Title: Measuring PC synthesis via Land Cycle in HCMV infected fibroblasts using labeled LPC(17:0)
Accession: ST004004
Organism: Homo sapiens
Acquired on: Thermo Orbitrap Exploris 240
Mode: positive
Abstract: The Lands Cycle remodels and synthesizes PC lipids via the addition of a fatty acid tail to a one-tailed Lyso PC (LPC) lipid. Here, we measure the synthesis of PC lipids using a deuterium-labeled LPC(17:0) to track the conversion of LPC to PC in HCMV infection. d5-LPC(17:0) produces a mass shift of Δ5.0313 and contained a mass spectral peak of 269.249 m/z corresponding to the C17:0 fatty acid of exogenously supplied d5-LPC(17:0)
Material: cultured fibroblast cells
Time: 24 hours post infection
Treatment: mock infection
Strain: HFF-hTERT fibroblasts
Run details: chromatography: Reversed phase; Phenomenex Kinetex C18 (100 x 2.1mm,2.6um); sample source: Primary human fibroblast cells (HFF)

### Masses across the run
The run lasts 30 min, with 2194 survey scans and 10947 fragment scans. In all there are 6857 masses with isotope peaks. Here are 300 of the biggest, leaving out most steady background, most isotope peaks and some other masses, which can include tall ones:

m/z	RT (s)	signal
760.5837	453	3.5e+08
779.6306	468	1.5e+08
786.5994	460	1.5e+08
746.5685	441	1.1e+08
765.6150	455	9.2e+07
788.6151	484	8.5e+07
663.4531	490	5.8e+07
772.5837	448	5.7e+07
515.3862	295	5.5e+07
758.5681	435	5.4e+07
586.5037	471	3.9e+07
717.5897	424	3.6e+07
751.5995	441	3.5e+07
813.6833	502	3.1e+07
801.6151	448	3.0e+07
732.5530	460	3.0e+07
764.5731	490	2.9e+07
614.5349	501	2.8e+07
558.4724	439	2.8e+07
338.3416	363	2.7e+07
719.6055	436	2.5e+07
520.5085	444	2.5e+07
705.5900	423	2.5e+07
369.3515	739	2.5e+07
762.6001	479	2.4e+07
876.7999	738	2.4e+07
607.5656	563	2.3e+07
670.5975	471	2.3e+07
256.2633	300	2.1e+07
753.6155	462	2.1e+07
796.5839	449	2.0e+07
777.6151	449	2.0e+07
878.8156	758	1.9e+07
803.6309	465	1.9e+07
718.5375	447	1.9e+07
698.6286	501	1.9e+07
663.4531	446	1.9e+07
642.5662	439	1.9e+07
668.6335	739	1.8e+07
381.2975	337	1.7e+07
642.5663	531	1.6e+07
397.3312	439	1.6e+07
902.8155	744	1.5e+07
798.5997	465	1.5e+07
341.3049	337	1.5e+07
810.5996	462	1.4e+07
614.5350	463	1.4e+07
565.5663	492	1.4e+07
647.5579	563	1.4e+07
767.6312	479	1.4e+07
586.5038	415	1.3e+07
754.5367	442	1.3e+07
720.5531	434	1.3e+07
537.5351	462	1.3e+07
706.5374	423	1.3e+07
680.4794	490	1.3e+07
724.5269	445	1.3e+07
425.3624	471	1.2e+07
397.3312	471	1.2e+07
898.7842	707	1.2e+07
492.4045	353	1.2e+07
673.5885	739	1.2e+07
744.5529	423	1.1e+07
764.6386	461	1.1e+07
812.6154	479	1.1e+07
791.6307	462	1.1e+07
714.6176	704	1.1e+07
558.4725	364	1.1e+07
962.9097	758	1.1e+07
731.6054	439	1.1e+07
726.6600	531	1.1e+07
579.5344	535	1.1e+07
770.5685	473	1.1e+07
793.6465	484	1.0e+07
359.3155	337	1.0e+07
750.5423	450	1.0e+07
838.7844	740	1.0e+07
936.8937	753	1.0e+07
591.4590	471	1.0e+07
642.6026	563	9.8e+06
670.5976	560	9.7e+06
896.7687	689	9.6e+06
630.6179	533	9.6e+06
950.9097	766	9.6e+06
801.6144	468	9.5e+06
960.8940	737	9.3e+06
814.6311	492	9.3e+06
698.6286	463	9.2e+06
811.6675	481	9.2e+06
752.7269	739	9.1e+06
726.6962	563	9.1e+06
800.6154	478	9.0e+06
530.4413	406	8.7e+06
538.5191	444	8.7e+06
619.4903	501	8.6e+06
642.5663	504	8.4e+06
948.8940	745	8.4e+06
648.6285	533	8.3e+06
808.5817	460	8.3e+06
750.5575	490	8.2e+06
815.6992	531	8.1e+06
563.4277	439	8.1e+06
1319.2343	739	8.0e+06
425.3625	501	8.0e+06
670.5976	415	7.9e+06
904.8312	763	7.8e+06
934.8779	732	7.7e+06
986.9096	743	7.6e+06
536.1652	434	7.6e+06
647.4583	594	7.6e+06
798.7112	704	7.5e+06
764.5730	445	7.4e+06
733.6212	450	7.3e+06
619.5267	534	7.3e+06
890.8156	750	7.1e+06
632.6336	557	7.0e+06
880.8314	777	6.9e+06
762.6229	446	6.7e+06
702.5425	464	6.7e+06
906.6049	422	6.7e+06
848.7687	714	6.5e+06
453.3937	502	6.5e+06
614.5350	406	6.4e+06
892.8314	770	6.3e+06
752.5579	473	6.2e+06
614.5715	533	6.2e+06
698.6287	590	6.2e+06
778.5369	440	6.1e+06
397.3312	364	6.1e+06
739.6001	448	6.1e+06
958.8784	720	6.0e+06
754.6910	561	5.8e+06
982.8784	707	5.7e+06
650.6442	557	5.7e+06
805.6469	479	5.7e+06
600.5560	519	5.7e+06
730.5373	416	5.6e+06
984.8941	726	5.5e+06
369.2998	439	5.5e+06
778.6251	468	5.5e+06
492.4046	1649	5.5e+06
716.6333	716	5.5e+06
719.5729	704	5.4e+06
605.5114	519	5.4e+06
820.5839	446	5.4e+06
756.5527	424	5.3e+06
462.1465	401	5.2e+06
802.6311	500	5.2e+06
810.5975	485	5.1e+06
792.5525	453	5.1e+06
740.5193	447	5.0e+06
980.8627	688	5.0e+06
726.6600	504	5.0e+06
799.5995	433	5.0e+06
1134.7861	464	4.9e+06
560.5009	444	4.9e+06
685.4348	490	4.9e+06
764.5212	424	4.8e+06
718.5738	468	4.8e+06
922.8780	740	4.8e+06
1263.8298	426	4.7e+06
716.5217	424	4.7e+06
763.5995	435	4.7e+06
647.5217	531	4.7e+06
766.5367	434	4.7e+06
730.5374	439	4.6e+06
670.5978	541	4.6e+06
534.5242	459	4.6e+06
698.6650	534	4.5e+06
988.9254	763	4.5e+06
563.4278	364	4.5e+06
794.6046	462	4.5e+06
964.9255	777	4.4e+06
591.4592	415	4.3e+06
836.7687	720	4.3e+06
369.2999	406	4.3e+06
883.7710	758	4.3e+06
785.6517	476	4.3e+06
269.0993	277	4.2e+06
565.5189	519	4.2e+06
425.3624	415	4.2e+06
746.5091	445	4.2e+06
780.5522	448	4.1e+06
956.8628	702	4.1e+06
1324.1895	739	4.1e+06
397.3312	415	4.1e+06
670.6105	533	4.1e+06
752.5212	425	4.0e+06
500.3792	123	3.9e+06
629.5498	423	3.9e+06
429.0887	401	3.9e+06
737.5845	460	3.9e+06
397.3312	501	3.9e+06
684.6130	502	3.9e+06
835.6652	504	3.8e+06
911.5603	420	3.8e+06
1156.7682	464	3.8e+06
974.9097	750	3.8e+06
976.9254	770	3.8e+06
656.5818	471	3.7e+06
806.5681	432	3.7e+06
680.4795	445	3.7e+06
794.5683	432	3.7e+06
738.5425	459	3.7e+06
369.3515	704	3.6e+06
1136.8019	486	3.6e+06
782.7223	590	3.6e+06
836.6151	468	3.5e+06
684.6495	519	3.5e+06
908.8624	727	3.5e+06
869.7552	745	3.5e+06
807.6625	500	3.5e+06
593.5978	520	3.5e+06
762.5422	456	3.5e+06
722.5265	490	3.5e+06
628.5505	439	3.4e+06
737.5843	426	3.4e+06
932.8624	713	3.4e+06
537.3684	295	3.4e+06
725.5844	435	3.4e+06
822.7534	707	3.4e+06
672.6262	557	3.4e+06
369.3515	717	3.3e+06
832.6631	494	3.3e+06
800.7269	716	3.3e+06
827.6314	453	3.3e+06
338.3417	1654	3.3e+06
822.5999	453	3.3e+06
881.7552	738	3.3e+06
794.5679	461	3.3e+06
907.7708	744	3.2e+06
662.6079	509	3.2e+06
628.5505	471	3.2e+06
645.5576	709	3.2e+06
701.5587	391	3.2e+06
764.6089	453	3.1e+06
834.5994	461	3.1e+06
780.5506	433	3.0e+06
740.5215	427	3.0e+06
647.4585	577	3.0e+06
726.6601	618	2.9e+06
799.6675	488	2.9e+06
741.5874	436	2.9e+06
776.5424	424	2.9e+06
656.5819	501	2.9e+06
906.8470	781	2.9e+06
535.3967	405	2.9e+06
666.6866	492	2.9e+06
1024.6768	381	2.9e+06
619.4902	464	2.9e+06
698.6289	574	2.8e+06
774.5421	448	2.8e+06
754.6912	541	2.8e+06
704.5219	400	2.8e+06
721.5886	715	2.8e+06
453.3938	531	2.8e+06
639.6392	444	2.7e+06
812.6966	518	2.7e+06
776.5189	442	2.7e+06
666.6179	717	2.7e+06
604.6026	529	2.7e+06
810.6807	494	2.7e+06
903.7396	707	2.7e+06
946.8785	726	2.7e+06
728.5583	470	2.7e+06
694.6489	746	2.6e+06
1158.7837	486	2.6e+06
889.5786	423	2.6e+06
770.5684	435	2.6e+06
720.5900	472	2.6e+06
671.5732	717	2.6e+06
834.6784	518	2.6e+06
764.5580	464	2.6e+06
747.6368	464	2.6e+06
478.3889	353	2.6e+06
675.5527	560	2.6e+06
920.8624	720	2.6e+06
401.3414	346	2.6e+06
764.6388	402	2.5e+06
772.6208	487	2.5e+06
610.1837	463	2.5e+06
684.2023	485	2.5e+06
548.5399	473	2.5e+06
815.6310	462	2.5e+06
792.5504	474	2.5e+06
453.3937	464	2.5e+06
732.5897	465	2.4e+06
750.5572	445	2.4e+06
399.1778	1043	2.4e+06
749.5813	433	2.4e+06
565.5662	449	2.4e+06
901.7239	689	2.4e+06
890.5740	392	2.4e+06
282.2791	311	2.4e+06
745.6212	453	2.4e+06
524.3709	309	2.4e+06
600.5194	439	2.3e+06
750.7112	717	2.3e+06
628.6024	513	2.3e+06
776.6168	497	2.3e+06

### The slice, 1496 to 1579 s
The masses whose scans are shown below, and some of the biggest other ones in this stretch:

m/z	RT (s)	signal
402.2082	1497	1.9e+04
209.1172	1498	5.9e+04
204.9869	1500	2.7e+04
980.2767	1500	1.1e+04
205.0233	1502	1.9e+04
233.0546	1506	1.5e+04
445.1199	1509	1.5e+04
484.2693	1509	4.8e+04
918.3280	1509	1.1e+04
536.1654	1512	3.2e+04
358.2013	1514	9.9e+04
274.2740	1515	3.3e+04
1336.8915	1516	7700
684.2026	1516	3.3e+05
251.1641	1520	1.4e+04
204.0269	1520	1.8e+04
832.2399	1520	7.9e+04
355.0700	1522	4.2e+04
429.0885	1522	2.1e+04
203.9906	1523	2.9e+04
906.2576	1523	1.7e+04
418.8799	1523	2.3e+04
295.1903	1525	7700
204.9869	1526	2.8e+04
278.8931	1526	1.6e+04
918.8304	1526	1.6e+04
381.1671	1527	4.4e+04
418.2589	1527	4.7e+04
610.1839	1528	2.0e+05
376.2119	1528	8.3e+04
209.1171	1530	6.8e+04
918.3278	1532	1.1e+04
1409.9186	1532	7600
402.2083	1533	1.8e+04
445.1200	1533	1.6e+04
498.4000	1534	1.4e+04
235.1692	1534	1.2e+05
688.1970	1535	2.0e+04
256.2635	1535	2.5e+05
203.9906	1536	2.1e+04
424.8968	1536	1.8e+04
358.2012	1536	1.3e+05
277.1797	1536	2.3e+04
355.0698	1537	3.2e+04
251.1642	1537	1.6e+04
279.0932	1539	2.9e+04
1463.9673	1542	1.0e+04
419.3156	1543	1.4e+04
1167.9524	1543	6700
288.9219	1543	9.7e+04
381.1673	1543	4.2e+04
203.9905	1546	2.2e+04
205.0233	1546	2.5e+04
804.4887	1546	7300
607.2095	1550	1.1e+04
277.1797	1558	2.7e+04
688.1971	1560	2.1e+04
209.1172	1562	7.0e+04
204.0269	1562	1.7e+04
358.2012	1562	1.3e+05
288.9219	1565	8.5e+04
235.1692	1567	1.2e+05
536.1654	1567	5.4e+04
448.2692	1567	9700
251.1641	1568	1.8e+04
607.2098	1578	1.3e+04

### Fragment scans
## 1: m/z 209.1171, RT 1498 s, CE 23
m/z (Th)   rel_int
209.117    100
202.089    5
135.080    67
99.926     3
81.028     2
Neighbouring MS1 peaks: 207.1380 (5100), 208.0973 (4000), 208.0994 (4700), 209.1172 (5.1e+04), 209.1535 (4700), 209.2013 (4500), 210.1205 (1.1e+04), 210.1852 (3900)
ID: The ion is C12H17O3+. Estimated probability 0.94.
Candidates for C12H16O3 [M+H]+, with the chance of each:
  ethyl 2-(4-methoxyphenyl)propanoate, CCOC(=O)C(C)c1ccc(OC)cc1, p=0.14
  other, p=0.86
Assigned peaks:
  m/z 209.117 C12H17O3+ precursor
  m/z 135.080 C9H11O+

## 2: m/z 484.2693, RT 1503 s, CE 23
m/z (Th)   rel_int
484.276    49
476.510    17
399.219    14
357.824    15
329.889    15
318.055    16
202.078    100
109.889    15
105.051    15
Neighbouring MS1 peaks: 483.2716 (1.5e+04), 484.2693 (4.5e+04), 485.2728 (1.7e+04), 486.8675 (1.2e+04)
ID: Formula candidates: C28H38NO6+, score 0.12.

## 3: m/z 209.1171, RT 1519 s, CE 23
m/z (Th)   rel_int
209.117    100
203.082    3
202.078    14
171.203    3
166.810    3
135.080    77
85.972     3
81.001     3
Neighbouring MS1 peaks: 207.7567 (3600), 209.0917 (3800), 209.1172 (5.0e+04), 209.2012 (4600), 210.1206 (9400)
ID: Ion formula probably C12H17O3+. Estimated probability 0.82.
Candidates for C12H16O3 [M+H]+, with the chance of each:
  ethyl 2-(4-methoxyphenyl)propanoate, CCOC(=O)C(C)c1ccc(OC)cc1, p=0.12
  other, p=0.88
Assigned peaks:
  m/z 209.117 C12H17O3+ precursor
  m/z 135.080 C9H11O+

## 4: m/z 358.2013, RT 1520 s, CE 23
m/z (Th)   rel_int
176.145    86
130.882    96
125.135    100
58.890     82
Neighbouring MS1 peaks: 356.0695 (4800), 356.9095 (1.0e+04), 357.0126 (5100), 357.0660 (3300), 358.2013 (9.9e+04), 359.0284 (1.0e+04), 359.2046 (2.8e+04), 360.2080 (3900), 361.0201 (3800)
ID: Ion formula probably C21H28NO4+. A better scan would help confirm this. Much of the strong signal is not assigned to this ion.

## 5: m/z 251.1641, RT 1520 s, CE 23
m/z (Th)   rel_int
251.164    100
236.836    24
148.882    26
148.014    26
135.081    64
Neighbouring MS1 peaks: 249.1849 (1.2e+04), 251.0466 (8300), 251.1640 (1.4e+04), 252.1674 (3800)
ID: Ion formula probably C15H23O3+.

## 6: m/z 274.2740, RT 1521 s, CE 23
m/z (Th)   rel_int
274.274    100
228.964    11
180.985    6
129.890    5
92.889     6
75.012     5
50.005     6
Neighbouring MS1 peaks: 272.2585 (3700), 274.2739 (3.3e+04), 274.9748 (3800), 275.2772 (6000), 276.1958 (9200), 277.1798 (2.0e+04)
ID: Ion formula probably C16H36NO2+.

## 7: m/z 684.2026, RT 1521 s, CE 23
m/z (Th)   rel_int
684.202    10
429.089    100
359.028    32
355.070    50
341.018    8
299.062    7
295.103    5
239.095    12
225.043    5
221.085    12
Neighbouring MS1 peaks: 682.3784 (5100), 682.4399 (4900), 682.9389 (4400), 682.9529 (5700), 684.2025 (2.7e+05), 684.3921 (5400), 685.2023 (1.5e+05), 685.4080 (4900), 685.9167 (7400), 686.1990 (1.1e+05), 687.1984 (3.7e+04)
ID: Likely siloxane background ion. Estimated probability 0.95.

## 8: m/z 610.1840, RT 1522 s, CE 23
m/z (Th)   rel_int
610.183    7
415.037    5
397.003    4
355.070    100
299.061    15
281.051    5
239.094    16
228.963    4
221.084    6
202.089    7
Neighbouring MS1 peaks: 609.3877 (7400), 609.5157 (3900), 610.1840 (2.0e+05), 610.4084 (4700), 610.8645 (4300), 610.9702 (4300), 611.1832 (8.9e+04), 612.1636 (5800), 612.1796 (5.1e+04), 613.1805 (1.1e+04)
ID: Likely siloxane background ion. Estimated probability 0.95.

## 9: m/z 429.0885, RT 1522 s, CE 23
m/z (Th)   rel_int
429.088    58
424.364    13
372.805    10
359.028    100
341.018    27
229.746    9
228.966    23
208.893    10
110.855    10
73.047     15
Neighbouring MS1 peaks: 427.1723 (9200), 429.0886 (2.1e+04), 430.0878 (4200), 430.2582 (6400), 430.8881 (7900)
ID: Likely siloxane background ion. Estimated probability 0.95.

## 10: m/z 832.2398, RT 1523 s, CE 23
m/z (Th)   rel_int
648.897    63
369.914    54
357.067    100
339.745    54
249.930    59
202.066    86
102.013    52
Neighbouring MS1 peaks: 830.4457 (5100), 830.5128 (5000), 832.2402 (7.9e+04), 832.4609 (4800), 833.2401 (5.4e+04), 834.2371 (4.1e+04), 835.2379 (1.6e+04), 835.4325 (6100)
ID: Likely siloxane background ion. A better scan would help confirm this. Estimated probability 0.93.

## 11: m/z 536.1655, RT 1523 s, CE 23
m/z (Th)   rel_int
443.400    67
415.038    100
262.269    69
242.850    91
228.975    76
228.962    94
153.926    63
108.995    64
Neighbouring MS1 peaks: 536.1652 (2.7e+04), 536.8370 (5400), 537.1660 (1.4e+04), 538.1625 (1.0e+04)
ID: Likely siloxane background ion. A better scan would help confirm this. Estimated probability 0.93.

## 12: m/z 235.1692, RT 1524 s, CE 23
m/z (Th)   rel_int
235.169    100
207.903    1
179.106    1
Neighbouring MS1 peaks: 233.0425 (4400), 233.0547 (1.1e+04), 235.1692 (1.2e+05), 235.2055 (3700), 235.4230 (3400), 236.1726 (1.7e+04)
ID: The ion is C15H23O2+. A better scan would help confirm this. Estimated probability 0.91.
Assigned peaks:
  m/z 235.169 C15H23O2+ precursor
  m/z 179.106 C11H15O2+

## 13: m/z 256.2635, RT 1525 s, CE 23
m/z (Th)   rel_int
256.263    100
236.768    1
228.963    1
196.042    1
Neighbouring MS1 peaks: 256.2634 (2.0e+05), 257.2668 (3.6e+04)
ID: Ion formula probably C16H34NO+.

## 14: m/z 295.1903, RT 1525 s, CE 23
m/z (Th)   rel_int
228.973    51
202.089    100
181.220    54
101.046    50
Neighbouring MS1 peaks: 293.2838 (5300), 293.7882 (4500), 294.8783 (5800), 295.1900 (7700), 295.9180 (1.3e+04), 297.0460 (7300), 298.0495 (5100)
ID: Ion formula probably C17H27O4+. A better scan would help confirm this. Much of the strong signal is not assigned to this ion.

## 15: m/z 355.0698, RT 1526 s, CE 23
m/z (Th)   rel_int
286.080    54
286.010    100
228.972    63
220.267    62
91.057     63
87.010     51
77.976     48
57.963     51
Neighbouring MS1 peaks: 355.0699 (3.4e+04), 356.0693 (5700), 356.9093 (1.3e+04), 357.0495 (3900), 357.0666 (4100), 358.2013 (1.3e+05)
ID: Likely siloxane background ion. A better scan would help confirm this. Estimated probability 0.93.

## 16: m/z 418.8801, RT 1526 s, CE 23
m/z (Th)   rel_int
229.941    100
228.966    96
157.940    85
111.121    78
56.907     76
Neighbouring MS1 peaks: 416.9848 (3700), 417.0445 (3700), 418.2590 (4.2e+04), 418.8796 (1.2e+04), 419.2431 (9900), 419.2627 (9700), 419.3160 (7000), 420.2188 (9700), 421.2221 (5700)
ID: Likely inorganic or metal-containing ion. Estimated probability 0.65. The spectrum may be mixed.

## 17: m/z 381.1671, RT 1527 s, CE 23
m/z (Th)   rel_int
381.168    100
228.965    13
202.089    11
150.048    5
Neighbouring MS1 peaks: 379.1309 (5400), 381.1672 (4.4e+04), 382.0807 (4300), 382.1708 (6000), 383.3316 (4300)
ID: Ion formula probably C21H26NaO5+. Another ion of the same compound would help confirm this.

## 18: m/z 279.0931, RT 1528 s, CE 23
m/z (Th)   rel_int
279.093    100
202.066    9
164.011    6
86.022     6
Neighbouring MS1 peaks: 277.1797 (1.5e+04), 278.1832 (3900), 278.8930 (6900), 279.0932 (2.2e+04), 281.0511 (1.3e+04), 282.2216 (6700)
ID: [M+H]+ of C8H14N4O7; best candidate, uncertain: Diazolidinyl urea, O=C1C(N(CO)C(=O)NCO)N(CO)C(=O)N1CO. Estimated probability 0.54.
Candidates for C8H14N4O7 [M+H]+, with the chance of each:
  Diazolidinyl urea, O=C1C(N(CO)C(=O)NCO)N(CO)C(=O)N1CO, p=0.54
  other, p=0.46
Assigned peaks:
  m/z 279.093 C8H15N4O7+ precursor
  m/z 202.066 C3H12N3O7+

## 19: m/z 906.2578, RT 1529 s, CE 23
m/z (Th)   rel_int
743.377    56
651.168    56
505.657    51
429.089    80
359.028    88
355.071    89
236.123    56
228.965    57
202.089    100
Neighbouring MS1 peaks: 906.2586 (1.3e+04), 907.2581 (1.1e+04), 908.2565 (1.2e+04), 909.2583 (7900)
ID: Likely siloxane background ion. A better scan would help confirm this. Estimated probability 0.93.

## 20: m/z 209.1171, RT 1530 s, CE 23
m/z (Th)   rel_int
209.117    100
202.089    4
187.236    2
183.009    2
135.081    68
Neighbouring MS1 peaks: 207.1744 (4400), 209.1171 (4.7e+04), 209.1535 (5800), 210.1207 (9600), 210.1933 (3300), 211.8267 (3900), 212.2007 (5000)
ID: The ion is C12H17O3+. Estimated probability 0.95.
Candidates for C12H16O3 [M+H]+, with the chance of each:
  ethyl 2-(4-methoxyphenyl)propanoate, CCOC(=O)C(C)c1ccc(OC)cc1, p=0.14
  other, p=0.86
Assigned peaks:
  m/z 209.117 C12H17O3+ precursor
  m/z 135.081 C9H11O+

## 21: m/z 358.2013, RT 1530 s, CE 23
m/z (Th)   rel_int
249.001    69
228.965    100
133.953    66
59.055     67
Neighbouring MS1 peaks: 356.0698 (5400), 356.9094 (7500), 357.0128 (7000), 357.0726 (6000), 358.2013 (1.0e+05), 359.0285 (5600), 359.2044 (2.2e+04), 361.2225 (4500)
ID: Ion formula probably C21H28NO4+. Another ion of the same compound would help confirm this. Much of the strong signal is not assigned to this ion.

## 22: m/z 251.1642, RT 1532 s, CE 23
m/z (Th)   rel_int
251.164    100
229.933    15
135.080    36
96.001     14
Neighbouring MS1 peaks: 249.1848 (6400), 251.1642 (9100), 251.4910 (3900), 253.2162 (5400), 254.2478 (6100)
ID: Ion formula probably C15H23O3+. Estimated probability 0.71.
Assigned peaks:
  m/z 251.164 C15H23O3+ precursor
  m/z 135.080 C9H11O+

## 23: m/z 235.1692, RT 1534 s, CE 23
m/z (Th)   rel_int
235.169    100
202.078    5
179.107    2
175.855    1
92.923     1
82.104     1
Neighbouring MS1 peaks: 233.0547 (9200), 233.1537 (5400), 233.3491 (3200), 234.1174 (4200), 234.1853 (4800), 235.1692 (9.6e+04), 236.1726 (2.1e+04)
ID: Ion formula probably C15H23O2+.

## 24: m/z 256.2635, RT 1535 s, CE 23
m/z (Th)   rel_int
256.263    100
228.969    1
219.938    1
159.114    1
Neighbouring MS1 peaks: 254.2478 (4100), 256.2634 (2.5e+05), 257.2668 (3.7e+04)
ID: Ion formula probably C16H34NO+.

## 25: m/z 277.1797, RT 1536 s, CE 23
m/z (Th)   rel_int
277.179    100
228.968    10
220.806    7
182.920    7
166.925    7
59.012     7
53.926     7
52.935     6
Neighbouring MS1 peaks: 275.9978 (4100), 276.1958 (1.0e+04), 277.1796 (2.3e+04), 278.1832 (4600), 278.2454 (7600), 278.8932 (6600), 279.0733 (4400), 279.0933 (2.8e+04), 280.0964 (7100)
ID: Ion formula probably C17H25O3+.

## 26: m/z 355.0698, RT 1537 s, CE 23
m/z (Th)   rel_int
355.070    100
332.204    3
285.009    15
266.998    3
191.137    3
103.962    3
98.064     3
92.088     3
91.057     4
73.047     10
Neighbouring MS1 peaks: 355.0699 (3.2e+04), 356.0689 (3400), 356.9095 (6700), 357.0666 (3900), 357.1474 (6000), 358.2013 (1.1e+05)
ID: Likely siloxane background ion. Estimated probability 0.95.

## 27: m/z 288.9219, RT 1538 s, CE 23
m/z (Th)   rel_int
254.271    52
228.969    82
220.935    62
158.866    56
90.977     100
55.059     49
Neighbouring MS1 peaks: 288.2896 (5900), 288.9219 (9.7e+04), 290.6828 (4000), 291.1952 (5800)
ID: Likely inorganic or metal-containing ion. Estimated probability 0.65.

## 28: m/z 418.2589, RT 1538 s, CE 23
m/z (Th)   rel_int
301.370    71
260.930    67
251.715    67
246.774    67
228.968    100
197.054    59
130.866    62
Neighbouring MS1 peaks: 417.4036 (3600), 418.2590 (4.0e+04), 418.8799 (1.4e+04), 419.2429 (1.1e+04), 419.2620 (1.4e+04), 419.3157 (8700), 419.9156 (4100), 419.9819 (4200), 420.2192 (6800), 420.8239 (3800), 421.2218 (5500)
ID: Ion formula probably C24H36NO5+. Another ion of the same compound would help confirm this. Much of the strong signal is not assigned to this ion.

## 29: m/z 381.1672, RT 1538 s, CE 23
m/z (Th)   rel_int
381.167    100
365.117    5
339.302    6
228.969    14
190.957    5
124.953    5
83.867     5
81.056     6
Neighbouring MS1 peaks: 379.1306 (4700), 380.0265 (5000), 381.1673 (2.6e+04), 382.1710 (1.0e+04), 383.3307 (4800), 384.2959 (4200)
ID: Ion formula probably C21H26NaO5+. Another ion of the same compound would help confirm this.

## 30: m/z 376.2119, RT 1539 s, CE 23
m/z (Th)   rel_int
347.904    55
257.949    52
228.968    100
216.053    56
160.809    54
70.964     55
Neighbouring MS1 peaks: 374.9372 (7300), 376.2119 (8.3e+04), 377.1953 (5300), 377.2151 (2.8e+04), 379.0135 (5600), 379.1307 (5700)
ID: Ion formula probably C21H30NO5+. A better scan would help confirm this. Much of the strong signal is not assigned to this ion.

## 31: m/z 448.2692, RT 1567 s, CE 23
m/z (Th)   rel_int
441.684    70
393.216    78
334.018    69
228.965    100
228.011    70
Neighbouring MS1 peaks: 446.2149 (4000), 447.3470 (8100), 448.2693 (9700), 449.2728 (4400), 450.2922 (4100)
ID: Ion formula probably C25H38NO6+. Much of the strong signal is not assigned to this ion.

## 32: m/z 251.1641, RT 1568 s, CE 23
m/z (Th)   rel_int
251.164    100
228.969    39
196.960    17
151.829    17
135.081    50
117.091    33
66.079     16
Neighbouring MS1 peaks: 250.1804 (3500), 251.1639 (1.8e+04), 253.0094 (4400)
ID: Ion formula probably C15H23O3+.

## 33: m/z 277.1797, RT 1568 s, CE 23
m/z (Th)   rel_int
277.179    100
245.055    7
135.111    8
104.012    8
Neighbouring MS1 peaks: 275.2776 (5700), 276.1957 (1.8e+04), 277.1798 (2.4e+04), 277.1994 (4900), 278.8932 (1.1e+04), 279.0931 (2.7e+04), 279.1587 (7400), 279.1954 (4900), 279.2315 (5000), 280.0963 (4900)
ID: The ion is C17H25O3+. A better scan would help confirm this.

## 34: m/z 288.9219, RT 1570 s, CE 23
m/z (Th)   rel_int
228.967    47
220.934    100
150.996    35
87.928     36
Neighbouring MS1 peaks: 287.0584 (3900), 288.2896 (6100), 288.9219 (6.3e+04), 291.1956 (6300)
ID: Likely inorganic or metal-containing ion. Estimated probability 0.65.

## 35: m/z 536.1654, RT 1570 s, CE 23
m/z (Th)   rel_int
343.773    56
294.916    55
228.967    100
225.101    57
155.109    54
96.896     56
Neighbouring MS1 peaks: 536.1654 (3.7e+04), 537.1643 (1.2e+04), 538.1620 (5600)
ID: Likely siloxane background ion. A better scan would help confirm this. Estimated probability 0.93.

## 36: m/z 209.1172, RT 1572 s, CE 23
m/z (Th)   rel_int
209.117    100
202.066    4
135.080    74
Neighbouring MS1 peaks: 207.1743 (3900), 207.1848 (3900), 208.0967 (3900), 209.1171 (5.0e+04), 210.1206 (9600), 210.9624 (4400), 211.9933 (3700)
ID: The ion is C12H17O3+. Estimated probability 0.95.
Candidates for C12H16O3 [M+H]+, with the chance of each:
  ethyl 2-(4-methoxyphenyl)propanoate, CCOC(=O)C(C)c1ccc(OC)cc1, p=0.14
  other, p=0.86
Assigned peaks:
  m/z 209.117 C12H17O3+ precursor
  m/z 135.080 C9H11O+

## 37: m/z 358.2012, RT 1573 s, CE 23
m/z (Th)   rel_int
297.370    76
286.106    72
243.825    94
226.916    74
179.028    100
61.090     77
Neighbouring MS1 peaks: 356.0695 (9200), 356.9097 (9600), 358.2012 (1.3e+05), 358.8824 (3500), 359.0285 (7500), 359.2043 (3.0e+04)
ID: Ion formula probably C21H28NO4+. Much of the strong signal is not assigned to this ion.

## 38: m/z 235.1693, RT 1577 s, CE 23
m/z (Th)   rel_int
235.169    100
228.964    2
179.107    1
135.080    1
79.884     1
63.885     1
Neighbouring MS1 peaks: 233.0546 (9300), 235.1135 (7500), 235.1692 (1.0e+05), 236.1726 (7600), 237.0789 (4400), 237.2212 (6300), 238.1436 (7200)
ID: The ion is C15H23O2+. A better scan would help confirm this.

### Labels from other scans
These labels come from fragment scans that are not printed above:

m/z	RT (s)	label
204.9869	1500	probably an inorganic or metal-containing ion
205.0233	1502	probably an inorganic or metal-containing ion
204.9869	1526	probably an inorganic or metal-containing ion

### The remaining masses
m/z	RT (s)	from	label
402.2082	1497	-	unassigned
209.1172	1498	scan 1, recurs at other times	C12H17O3+ (perhaps background, or a peak's tail)
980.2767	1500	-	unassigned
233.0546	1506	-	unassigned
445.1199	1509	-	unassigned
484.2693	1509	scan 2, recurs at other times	unassigned (perhaps background, or a peak's tail)
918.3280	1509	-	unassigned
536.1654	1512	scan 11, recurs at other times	probably a siloxane background ion (perhaps background, or a peak's tail)
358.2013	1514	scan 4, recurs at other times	tentatively C21H28NO4+ (the spectrum may be mixed) (perhaps background, or a peak's tail)
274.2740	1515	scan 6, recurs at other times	tentatively C16H36NO2+ (perhaps background, or a peak's tail)
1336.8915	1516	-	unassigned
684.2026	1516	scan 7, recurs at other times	probably a siloxane background ion (perhaps background, or a peak's tail)
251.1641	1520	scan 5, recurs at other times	tentatively C15H23O3+ (perhaps background, or a peak's tail)
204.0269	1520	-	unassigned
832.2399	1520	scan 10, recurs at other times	probably a siloxane background ion (perhaps background, or a peak's tail)
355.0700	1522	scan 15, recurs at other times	probably a siloxane background ion (perhaps background, or a peak's tail)
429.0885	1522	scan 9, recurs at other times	probably a siloxane background ion (perhaps background, or a peak's tail)
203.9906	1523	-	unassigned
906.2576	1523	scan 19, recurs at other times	probably a siloxane background ion (perhaps background, or a peak's tail)
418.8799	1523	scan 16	probably an inorganic or metal-containing ion
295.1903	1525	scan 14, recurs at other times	tentatively C17H27O4+ (the spectrum may be mixed) (perhaps background, or a peak's tail)
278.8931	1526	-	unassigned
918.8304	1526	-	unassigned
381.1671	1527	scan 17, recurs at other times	tentatively C21H26NaO5+ (perhaps background, or a peak's tail)
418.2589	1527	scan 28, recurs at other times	tentatively C24H36NO5+ (the spectrum may be mixed) (perhaps background, or a peak's tail)
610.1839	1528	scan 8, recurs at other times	probably a siloxane background ion (perhaps background, or a peak's tail)
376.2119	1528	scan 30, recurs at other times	tentatively C21H30NO5+ (the spectrum may be mixed) (perhaps background, or a peak's tail)
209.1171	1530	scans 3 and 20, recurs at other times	tentatively C12H17O3+ (perhaps background, or a peak's tail)
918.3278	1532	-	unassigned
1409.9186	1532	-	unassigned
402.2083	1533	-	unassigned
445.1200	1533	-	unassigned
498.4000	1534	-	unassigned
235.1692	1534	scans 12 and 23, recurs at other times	probably C15H23O2+ (perhaps background, or a peak's tail)
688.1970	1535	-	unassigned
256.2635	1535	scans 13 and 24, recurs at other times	tentatively C16H34NO+ (perhaps background, or a peak's tail)
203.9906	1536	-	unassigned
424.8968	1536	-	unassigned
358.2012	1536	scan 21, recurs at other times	tentatively C21H28NO4+ (the spectrum may be mixed) (perhaps background, or a peak's tail)
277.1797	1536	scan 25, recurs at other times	tentatively C17H25O3+ (perhaps background, or a peak's tail)
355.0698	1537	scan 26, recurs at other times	probably a siloxane background ion (perhaps background, or a peak's tail)
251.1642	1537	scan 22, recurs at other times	tentatively C15H23O3+ (perhaps background, or a peak's tail)
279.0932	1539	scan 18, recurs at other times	tentatively Diazolidinyl urea, C8H14N4O7 [M+H]+, usually a lab contaminant (perhaps background, or a peak's tail)
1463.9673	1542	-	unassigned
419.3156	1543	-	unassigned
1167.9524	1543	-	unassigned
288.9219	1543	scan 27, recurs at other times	probably an inorganic or metal-containing ion (perhaps background, or a peak's tail)
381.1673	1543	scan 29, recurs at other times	tentatively C21H26NaO5+ (perhaps background, or a peak's tail)
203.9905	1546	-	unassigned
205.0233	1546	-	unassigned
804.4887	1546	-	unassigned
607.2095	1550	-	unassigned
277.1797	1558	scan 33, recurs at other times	probably C17H25O3+ (perhaps background, or a peak's tail)
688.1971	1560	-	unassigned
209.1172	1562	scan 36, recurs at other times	C12H17O3+ (perhaps background, or a peak's tail)
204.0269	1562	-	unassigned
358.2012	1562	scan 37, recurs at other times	tentatively C21H28NO4+ (the spectrum may be mixed) (perhaps background, or a peak's tail)
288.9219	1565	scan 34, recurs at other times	probably an inorganic or metal-containing ion (perhaps background, or a peak's tail)
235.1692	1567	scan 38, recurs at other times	probably C15H23O2+ (perhaps background, or a peak's tail)
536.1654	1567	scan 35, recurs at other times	probably a siloxane background ion (perhaps background, or a peak's tail)
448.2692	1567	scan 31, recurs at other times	tentatively C25H38NO6+ (the spectrum may be mixed) (perhaps background, or a peak's tail)
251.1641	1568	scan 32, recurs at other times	tentatively C15H23O3+ (perhaps background, or a peak's tail)
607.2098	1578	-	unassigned